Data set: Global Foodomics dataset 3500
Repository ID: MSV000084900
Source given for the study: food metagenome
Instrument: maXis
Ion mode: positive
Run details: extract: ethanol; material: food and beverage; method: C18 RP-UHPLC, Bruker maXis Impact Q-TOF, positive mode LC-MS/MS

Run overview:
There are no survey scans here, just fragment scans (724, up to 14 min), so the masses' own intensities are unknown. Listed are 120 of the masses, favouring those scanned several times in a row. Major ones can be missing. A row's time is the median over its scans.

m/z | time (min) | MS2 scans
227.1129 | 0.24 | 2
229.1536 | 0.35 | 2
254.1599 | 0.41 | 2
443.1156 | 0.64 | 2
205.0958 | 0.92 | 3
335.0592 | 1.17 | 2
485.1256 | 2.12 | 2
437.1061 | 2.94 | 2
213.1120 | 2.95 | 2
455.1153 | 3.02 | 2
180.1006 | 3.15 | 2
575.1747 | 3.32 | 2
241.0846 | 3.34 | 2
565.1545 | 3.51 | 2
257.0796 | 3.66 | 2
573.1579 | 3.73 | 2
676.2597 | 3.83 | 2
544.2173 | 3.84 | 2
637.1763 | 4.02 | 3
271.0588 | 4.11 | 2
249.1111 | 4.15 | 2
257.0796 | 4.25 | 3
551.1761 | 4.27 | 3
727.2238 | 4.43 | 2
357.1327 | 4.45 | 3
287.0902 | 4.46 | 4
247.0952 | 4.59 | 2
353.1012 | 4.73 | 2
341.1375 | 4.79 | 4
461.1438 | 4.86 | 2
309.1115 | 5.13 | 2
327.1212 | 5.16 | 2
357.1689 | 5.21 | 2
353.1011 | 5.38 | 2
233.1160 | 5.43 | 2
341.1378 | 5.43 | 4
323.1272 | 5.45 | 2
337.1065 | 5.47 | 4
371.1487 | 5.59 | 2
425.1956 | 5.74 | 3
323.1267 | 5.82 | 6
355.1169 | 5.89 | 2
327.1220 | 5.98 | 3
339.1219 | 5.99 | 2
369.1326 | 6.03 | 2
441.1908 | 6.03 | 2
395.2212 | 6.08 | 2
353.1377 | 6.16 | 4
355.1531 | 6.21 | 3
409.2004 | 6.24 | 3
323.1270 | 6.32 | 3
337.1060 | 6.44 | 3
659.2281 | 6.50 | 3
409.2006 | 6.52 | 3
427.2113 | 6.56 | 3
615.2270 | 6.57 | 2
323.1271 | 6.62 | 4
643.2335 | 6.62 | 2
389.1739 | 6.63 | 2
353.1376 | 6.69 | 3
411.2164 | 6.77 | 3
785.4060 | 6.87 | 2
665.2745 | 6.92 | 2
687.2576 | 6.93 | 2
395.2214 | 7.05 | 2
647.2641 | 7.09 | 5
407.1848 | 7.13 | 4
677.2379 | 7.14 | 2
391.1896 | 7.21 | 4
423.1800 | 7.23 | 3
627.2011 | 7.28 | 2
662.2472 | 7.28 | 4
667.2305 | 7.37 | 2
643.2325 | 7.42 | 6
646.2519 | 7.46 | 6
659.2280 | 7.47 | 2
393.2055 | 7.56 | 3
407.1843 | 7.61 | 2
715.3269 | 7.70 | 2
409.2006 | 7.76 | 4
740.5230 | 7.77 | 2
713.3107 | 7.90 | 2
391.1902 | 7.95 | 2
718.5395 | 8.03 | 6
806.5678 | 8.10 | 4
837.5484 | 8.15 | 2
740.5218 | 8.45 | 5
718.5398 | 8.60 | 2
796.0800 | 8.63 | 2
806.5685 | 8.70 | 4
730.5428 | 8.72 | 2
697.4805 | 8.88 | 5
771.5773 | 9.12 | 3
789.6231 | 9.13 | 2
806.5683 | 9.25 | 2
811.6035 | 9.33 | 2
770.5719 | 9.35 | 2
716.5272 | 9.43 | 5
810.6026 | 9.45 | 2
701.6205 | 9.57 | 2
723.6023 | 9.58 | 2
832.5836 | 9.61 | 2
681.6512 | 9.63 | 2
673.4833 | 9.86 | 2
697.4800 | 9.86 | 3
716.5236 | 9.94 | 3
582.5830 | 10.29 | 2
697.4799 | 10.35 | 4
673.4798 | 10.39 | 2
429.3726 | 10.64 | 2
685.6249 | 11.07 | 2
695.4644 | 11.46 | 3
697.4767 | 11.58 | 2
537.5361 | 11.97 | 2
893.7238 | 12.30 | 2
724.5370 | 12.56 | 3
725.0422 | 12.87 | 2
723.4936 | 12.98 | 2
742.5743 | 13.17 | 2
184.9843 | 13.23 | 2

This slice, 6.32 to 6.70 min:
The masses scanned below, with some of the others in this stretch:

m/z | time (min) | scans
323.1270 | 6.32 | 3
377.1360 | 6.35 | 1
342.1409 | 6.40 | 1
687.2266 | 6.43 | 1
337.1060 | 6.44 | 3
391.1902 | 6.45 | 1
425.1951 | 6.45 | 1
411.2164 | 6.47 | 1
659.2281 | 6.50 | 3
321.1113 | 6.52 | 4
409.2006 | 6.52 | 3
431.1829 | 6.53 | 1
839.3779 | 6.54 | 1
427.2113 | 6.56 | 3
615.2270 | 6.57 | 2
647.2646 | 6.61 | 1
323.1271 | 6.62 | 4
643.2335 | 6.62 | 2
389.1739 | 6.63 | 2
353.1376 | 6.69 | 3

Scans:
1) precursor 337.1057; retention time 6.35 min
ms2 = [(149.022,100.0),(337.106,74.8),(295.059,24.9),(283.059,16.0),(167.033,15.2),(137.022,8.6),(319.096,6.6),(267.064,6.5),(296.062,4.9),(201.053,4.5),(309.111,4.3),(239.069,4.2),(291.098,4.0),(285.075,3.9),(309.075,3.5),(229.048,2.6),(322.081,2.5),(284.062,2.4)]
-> [M+H]+ of C20H16O5; probably Glabrone, CC1(C)C=Cc2c(ccc(-c3coc4cc(O)ccc4c3=O)c2O)O1 or a near isomer.
Peaks: 337.106: C20H17O5+ (precursor) | 319.096: C20H15O4+ (H2O lost) | 309.111: C19H17O4+ (CO lost) | 295.059: C17H11O5+ (C3H6 lost) | 291.098: C19H15O3+ (CH2O2 lost) | 283.059: C16H11O5+ (C4H6 lost) | 267.064: C16H11O4+ (C4H6O lost) | 239.069: C15H11O3+ (C5H6O2 lost) | 201.053: C12H9O3+ | 167.033: C8H7O4+ | 149.022: C8H5O3+ | 137.022: C7H5O3+
Structure candidates for C20H16O5 [M+H]+, most likely first: 0.11 Glabrone, CC1(C)C=Cc2c(ccc(-c3coc4cc(O)ccc4c3=O)c2O)O1 | 0.05 CC1(C)C=Cc2c(O)ccc(-c3coc4cc(O)ccc4c3=O)c2O1 (in silico) | 0.03 C=C(C)C1Cc2c(ccc(-c3coc4cc(O)ccc4c3=O)c2O)O1 | 0.81 other

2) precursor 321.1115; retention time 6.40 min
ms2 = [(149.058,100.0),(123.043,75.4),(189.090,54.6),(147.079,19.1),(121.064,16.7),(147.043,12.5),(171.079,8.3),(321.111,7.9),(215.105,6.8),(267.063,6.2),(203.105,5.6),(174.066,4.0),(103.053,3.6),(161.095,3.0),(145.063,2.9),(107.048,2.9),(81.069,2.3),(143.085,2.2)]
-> Best ion formula, uncertain: C20H17O4+.
Peaks: 321.111: C20H17O4+ (precursor) | 267.063: C16H11O4+ (C4H6 lost) | 189.090: C12H13O2+ | 171.079: C12H11O+ | 149.058: C9H9O2+ | 147.079: C10H11O+ | 147.043: C9H7O2+ | 123.043: C7H7O2+ | 121.064: C8H9O+

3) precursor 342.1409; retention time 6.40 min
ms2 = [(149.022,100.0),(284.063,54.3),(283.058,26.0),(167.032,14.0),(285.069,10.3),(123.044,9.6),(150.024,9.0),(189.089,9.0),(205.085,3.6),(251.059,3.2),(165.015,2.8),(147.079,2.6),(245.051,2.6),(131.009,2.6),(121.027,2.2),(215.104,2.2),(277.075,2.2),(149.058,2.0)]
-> Best ion formula, uncertain: C20H21O5+. The selected precursor is its M+1 isotope peak.

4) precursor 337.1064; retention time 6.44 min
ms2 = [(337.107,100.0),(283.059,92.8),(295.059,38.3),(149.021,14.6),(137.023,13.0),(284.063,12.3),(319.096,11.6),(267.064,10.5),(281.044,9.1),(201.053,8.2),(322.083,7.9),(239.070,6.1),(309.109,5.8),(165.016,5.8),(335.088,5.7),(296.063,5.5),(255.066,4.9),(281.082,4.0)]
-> Level 3: C20H16O5 | [M+H]+ | Glabrone or isomer | C1=Cc2c(ccc(-c3coc4cc(O)ccc4c3=O)c2O)OC1(C)C.
Peaks: 337.107: C20H17O5+ (precursor) | 319.096: C20H15O4+ (H2O lost) | 309.109: C19H17O4+ (CO lost) | 295.059: C17H11O5+ (C3H6 lost) | 283.059: C16H11O5+ (C4H6 lost) | 267.064: C16H11O4+ (C4H6O lost) | 239.070: C15H11O3+ (C5H6O2 lost) | 201.053: C12H9O3+ | 149.021: C8H5O3+ | 137.023: C7H5O3+

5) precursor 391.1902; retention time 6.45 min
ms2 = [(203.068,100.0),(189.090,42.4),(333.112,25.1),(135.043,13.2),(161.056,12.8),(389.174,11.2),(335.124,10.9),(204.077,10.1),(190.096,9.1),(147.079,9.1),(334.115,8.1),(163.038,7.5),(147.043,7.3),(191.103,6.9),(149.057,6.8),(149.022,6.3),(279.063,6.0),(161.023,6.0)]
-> C25H27O4+; most likely C25H26O4 as [M+H]+. No structure assigned.
Peaks: 335.124: C21H19O4+ (C4H8 lost) | 333.112: C21H17O4+ (C4H10 lost) | 279.063: C17H11O4+ | 203.068: C12H11O3+ | 191.103: C12H15O2+ | 189.090: C12H13O2+ | 163.038: C9H7O3+ | 161.023: C9H5O3+ | 149.022: C8H5O3+ | 147.079: C10H11O+ | 147.043: C9H7O2+ | 135.043: C8H7O2+

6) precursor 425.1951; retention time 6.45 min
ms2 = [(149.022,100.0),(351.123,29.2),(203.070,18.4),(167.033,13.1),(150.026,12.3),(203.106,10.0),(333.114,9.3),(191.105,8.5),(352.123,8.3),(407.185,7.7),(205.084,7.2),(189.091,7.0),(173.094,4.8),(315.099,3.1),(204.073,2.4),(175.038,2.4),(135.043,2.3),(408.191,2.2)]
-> C25H29O6+; most likely C25H28O6 as [M+H]+. No structure assigned.
Peaks: 407.185: C25H27O5+ (H2O lost) | 351.123: C21H19O5+ (C4H10O lost) | 205.084: C12H13O3+ | 203.106: C13H15O2+ | 203.070: C12H11O3+ | 191.105: C12H15O2+ | 173.094: C12H13O+ | 167.033: C8H7O4+ | 149.022: C8H5O3+

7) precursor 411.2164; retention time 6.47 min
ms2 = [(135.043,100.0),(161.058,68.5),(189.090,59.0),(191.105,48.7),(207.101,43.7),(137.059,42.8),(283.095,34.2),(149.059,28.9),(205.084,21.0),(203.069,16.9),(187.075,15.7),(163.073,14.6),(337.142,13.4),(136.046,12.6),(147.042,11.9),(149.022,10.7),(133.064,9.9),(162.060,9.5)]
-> C25H31O5+; most likely C25H30O5 as [M+H]+. No structure assigned.
Peaks: 337.142: C21H21O4+ (C4H10O lost) | 283.095: C17H15O4+ | 207.101: C12H15O3+ | 205.084: C12H13O3+ | 203.069: C12H11O3+ | 191.105: C12H15O2+ | 189.090: C12H13O2+ | 187.075: C12H11O2+ | 163.073: C10H11O2+ | 161.058: C10H9O2+ | 149.059: C9H9O2+ | 149.022: C8H5O3+ | 147.042: C9H7O2+ | 137.059: C8H9O2+ | 135.043: C8H7O2+ | 133.064: C9H9O+

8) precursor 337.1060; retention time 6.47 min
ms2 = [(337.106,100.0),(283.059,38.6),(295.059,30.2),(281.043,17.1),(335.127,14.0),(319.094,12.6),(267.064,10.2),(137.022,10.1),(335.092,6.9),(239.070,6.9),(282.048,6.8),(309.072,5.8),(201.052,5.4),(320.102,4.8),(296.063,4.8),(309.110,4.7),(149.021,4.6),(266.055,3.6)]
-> [M+H]+ of C20H16O5. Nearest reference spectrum Glabrone, CC1(C)C=Cc2c(ccc(-c3coc4cc(O)ccc4c3=O)c2O)O1; the fit is partial, so an isomer is as likely.
Peaks: 337.106: C20H17O5+ (precursor) | 319.094: C20H15O4+ (H2O lost) | 309.110: C19H17O4+ (CO lost) | 309.072: C18H13O5+ (C2H4 lost) | 295.059: C17H11O5+ (C3H6 lost) | 283.059: C16H11O5+ (C4H6 lost) | 267.064: C16H11O4+ (C4H6O lost) | 239.070: C15H11O3+ (C5H6O2 lost) | 201.052: C12H9O3+ | 149.021: C8H5O3+ | 137.022: C7H5O3+

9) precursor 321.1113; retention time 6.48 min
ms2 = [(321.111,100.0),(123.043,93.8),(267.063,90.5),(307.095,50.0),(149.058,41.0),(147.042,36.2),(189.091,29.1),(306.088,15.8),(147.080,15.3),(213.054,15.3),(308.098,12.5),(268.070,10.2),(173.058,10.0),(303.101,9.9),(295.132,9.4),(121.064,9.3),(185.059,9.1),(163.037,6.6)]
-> Composition C20H17O4+; not identified further.
Peaks: 321.111: C20H17O4+ (precursor) | 307.095: C19H15O4+ (CH2 lost) | 303.101: C20H15O3+ (H2O lost) | 267.063: C16H11O4+ (C4H6 lost) | 213.054: C13H9O3+ | 189.091: C12H13O2+ | 185.059: C12H9O2+ | 173.058: C11H9O2+ | 163.037: C9H7O3+ | 149.058: C9H9O2+ | 147.080: C10H11O+ | 147.042: C9H7O2+ | 123.043: C7H7O2+ | 121.064: C8H9O+

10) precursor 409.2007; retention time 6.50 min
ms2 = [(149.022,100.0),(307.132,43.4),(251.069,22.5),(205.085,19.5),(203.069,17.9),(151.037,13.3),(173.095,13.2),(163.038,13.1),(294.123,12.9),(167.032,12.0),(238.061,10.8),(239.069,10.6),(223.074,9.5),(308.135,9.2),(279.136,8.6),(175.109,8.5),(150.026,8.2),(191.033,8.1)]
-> Composition C25H29O5+; not identified further.
Peaks: 307.132: C20H19O3+ | 279.136: C19H19O2+ | 251.069: C16H11O3+ | 239.069: C15H11O3+ | 223.074: C15H11O2+ | 205.085: C12H13O3+ | 203.069: C12H11O3+ | 191.033: C10H7O4+ | 175.109: C12H15O+ | 173.095: C12H13O+ | 167.032: C8H7O4+ | 163.038: C9H7O3+ | 151.037: C8H7O3+ | 149.022: C8H5O3+

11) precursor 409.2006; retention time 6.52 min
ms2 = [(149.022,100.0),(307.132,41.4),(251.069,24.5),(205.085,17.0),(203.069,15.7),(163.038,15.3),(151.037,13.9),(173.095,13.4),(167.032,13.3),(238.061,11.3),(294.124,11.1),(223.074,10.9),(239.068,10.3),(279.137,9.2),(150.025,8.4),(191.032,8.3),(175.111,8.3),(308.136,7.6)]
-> [M+H]+ of C25H28O5; a weak lead is 3-Hydroxyglabrol, CC(C)=CCc1cc(C2Oc3c(ccc(O)c3CC=C(C)C)C(=O)C2O)ccc1O or something close to it.
Peaks: 307.132: C20H19O3+ | 279.137: C19H19O2+ | 251.069: C16H11O3+ | 239.068: C15H11O3+ | 223.074: C15H11O2+ | 205.085: C12H13O3+ | 203.069: C12H11O3+ | 191.032: C10H7O4+ | 175.111: C12H15O+ | 173.095: C12H13O+ | 167.032: C8H7O4+ | 163.038: C9H7O3+ | 151.037: C8H7O3+ | 149.022: C8H5O3+

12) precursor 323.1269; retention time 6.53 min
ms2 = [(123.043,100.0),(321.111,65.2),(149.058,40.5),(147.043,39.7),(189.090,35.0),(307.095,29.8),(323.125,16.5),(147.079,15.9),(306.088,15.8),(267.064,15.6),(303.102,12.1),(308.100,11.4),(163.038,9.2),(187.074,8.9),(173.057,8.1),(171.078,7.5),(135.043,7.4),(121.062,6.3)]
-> C20H19O4+; most likely C20H18O4 as [M+H]+. No structure assigned. A better scan would help confirm this.
Peaks: 323.125: C20H19O4+ (precursor) | 307.095: C19H15O4+ (CH4 lost) | 267.064: C16H11O4+ (C4H8 lost) | 189.090: C12H13O2+ | 187.074: C12H11O2+ | 173.057: C11H9O2+ | 171.078: C12H11O+ | 163.038: C9H7O3+ | 149.058: C9H9O2+ | 147.079: C10H11O+ | 147.043: C9H7O2+ | 135.043: C8H7O2+ | 123.043: C7H7O2+ | 121.062: C8H9O+

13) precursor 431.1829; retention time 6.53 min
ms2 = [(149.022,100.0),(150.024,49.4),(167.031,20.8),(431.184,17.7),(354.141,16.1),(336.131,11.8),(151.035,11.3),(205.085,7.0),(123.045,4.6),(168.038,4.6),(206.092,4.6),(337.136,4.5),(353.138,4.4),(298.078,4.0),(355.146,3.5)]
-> Appears at about the same time as scan 11, and together they fit one molecule, C25H28O5, as [M+H]+ there and [M+Na]+ here. So this ion is probably C25H28NaO5+.
Peaks: 431.184: C25H28NaO5+ (precursor) | 353.138: C21H21O5+ (C4H7Na lost) | 205.085: C12H13O3+ | 167.031: C6H8NaO4+ | 151.035: C6H8NaO3+ | 149.022: C8H5O3+

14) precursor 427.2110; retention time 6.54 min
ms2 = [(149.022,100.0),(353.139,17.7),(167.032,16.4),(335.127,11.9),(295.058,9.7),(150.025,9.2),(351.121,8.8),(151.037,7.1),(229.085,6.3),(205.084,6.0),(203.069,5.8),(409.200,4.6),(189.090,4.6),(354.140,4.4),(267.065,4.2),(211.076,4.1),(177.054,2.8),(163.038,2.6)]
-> C25H31O6+; most likely C25H30O6 as [M+H]+. No structure assigned.
Peaks: 409.200: C25H29O5+ (H2O lost) | 353.139: C21H21O5+ (C4H10O lost) | 267.065: C16H11O4+ | 229.085: C14H13O3+ | 205.084: C12H13O3+ | 203.069: C12H11O3+ | 189.090: C12H13O2+ | 167.032: C8H7O4+ | 151.037: C8H7O3+ | 149.022: C8H5O3+

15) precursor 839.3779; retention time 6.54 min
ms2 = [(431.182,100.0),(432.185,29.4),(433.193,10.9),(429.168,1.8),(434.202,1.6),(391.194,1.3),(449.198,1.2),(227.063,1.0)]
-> Comes out with scan 11, and the two masses fit one molecule, C25H28O5, as [M+H]+ there and [2M+Na]+ here. So this ion is probably C50H56NaO10+.

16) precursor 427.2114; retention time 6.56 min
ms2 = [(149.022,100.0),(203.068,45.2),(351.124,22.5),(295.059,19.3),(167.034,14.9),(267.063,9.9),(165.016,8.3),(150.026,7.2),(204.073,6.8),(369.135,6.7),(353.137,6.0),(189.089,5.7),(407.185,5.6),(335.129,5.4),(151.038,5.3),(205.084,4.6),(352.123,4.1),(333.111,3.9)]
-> C25H31O6+; most likely C25H30O6 as [M+H]+. No structure assigned.
Peaks: 353.137: C21H21O5+ (C4H10O lost) | 267.063: C16H11O4+ | 205.084: C12H13O3+ | 203.068: C12H11O3+ | 189.089: C12H13O2+ | 167.034: C8H7O4+ | 165.016: C8H5O4+ | 151.038: C8H7O3+ | 149.022: C8H5O3+

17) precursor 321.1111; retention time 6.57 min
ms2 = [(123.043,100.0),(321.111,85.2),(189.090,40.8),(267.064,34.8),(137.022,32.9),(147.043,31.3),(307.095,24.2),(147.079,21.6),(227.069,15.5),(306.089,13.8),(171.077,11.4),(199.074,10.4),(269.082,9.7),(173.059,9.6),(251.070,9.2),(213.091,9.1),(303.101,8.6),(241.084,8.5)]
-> Composition C20H17O4+; not identified further.
Peaks: 321.111: C20H17O4+ (precursor) | 307.095: C19H15O4+ (CH2 lost) | 303.101: C20H15O3+ (H2O lost) | 267.064: C16H11O4+ (C4H6 lost) | 251.070: C16H11O3+ (C4H6O lost) | 241.084: C15H13O3+ (C5H4O lost) | 227.069: C14H11O3+ (C6H6O lost) | 213.091: C14H13O2+ | 199.074: C13H11O2+ | 189.090: C12H13O2+ | 173.059: C11H9O2+ | 147.079: C10H11O+ | 147.043: C9H7O2+ | 137.022: C7H5O3+ | 123.043: C7H7O2+

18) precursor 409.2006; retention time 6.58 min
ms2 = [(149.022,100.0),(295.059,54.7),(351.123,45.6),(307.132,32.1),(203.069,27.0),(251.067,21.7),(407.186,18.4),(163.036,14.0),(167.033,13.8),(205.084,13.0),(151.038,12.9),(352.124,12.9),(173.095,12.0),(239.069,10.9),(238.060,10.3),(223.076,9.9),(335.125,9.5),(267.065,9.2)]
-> Elutes with scan 14, and together they fit one molecule, C25H30O6, as [M+H]+ there and [M+H-H2O]+ here. That would make the ion C25H29O5+.
Peaks: 335.125: C21H19O4+ (C4H10O lost) | 307.132: C20H19O3+ | 295.059: C17H11O5+ | 267.065: C16H11O4+ | 251.067: C16H11O3+ | 239.069: C15H11O3+ | 223.076: C15H11O2+ | 205.084: C12H13O3+ | 203.069: C12H11O3+ | 173.095: C12H13O+ | 167.033: C8H7O4+ | 151.038: C8H7O3+ | 149.022: C8H5O3+

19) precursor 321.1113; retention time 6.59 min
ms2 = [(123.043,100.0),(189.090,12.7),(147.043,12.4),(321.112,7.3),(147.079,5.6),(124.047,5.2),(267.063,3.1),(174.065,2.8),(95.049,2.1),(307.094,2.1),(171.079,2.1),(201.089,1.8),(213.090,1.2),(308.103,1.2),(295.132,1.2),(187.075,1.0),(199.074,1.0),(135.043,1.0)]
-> Composition C20H17O4+; not identified further.
Peaks: 321.112: C20H17O4+ (precursor) | 189.090: C12H13O2+ | 147.079: C10H11O+ | 147.043: C9H7O2+ | 123.043: C7H7O2+

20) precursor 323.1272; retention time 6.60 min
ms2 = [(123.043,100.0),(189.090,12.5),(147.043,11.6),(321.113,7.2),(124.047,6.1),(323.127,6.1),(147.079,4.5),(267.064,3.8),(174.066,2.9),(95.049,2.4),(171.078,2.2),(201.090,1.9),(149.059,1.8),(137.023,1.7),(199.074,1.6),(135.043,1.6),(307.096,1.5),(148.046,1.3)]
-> C20H19O4+; most likely C20H18O4 as [M+H]+. No structure assigned. Class: Isoflavonoids.
Peaks: 323.127: C20H19O4+ (precursor) | 189.090: C12H13O2+ | 147.079: C10H11O+ | 147.043: C9H7O2+ | 123.043: C7H7O2+
Structure candidates for C20H18O4 [M+H]+, most likely first: 0.14 C=C(C)C1Cc2cc3c(cc2O1)OCC1c2ccc(O)cc2OC31 | 0.08 Phaseollin, CC1(C)C=Cc2c(ccc3c2OC2c4ccc(O)cc4OCC32)O1 | 0.08 Neorautenol, CC1(C)C=Cc2cc3c(cc2O1)OCC1c2ccc(O)cc2OC31 | 0.07 C=C(C)C1Cc2c(ccc3c2OC2c4ccc(O)cc4OCC32)O1 | 0.06 Isoneorautenol, CC1(C)C=Cc2cc3c(cc2O1)OC1c2ccc(O)cc2OCC31 | 0.57 other

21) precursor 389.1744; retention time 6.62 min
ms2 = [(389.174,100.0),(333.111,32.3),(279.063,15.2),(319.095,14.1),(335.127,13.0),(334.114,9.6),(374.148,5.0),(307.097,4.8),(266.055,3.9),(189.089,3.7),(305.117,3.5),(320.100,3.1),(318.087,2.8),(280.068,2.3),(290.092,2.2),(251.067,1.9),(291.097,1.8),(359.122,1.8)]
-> Composition C25H25O4+; not identified further.
Peaks: 389.174: C25H25O4+ (precursor) | 359.122: C23H19O4+ (C2H6 lost) | 335.127: C21H19O4+ (C4H6 lost) | 333.111: C21H17O4+ (C4H8 lost) | 319.095: C20H15O4+ (C5H10 lost) | 305.117: C20H17O3+ (C5H8O lost) | 291.097: C19H15O3+ (C6H10O lost) | 279.063: C17H11O4+ | 251.067: C16H11O3+ | 189.089: C12H13O2+

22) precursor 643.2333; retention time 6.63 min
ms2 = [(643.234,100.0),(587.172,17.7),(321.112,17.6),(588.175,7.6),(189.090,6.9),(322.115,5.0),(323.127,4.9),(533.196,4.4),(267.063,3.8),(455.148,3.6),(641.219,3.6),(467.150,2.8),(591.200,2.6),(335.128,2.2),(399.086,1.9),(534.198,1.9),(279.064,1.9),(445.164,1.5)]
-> Ranked ion formulas (unconfirmed): C33H39O13+, score 0.13; C31H40NaO13+, score 0.12. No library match.

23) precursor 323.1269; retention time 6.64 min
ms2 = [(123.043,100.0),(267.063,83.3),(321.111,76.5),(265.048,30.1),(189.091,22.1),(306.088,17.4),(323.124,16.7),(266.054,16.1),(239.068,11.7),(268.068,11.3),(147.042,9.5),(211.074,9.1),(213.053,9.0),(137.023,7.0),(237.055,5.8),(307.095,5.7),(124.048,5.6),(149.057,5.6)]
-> C20H19O4+; most likely C20H18O4 as [M+H]+. No structure assigned.
Peaks: 323.124: C20H19O4+ (precursor) | 307.095: C19H15O4+ (CH4 lost) | 267.063: C16H11O4+ (C4H8 lost) | 265.048: C16H9O4+ (C4H10 lost) | 239.068: C15H11O3+ (C5H8O lost) | 213.053: C13H9O3+ | 211.074: C14H11O2+ | 189.091: C12H13O2+ | 149.057: C9H9O2+ | 147.042: C9H7O2+ | 137.023: C7H5O3+ | 123.043: C7H7O2+

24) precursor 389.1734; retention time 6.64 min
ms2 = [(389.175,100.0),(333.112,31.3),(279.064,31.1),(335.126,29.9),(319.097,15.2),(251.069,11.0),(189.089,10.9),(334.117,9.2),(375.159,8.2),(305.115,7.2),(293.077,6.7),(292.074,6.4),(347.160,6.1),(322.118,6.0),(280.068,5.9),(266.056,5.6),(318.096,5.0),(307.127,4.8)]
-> Composition C25H25O4+; not identified further.
Peaks: 389.175: C25H25O4+ (precursor) | 375.159: C24H23O4+ (CH2 lost) | 347.160: C23H23O3+ (C2H2O lost) | 335.126: C21H19O4+ (C4H6 lost) | 333.112: C21H17O4+ (C4H8 lost) | 305.115: C20H17O3+ (C5H8O lost) | 293.077: C18H13O4+ (C7H12 lost) | 279.064: C17H11O4+ | 251.069: C16H11O3+ | 189.089: C12H13O2+

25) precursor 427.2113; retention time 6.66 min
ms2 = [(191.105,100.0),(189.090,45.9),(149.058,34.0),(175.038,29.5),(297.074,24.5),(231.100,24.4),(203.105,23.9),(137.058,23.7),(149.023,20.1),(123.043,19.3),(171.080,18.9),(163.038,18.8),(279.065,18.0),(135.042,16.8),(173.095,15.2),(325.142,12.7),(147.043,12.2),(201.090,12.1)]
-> Best ion formula, uncertain: C25H31O6+. This ion alone may not settle the call.
Peaks: 325.142: C20H21O4+ | 297.074: C17H13O5+ | 231.100: C14H15O3+ | 203.105: C13H15O2+ | 201.090: C13H13O2+ | 191.105: C12H15O2+ | 189.090: C12H13O2+ | 175.038: C10H7O3+ | 173.095: C12H13O+ | 171.080: C12H11O+ | 163.038: C9H7O3+ | 149.058: C9H9O2+ | 149.023: C8H5O3+ | 147.043: C9H7O2+ | 137.058: C8H9O2+ | 135.042: C8H7O2+ | 123.043: C7H7O2+

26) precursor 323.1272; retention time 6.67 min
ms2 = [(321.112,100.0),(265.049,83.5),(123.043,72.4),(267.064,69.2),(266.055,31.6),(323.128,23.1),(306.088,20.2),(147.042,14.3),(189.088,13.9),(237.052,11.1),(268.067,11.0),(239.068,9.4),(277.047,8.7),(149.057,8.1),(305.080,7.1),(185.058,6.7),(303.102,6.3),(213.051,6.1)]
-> C20H19O4+; most likely C20H18O4 as [M+H]+. No structure assigned.
Peaks: 323.128: C20H19O4+ (precursor) | 267.064: C16H11O4+ (C4H8 lost) | 265.049: C16H9O4+ (C4H10 lost) | 239.068: C15H11O3+ (C5H8O lost) | 237.052: C15H9O3+ (C5H10O lost) | 213.051: C13H9O3+ | 189.088: C12H13O2+ | 185.058: C12H9O2+ | 147.042: C9H7O2+ | 123.043: C7H7O2+

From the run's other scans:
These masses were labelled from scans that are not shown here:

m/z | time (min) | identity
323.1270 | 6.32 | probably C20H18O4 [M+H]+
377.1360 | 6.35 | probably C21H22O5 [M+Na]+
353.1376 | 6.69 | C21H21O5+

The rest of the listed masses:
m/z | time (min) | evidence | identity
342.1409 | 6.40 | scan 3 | perhaps an isotope peak of C20H21O5+
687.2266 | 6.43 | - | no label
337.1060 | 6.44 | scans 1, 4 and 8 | likely Glabrone or an isomer, C20H16O5 [M+H]+
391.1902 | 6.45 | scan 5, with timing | probably [M+H-H2O]+ of the molecule that gives 409.2006 (tentatively 3-Hydroxyglabrol or an isomer)
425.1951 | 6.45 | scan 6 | probably C25H28O6 [M+H]+
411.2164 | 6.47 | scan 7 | probably C25H30O5 [M+H]+
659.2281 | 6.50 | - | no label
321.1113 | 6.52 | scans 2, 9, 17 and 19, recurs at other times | tentatively C20H17O4+ (perhaps background, or a peak's tail)
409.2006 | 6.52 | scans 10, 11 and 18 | tentatively 3-Hydroxyglabrol or an isomer, C25H28O5 [M+H]+
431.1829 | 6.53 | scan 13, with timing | probably [M+Na]+ of the molecule that gives 409.2006 (tentatively 3-Hydroxyglabrol or an isomer)
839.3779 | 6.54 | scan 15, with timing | probably [2M+Na]+ of the molecule that gives 409.2006 (tentatively 3-Hydroxyglabrol or an isomer)
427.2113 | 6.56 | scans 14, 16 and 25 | probably C25H30O6 [M+H]+
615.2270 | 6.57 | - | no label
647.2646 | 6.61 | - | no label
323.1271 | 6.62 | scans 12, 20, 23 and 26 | probably C20H18O4 [M+H]+
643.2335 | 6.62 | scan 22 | no label
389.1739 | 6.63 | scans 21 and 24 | C25H25O4+

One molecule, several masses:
- At 6.52 min, 4 masses probably come from one molecule, tentatively 3-Hydroxyglabrol or an isomer (C25H28O5): 409.2006 [M+H]+, 431.1829 [M+Na]+, 391.1902 [M+H-H2O]+ and 839.3779 [2M+Na]+.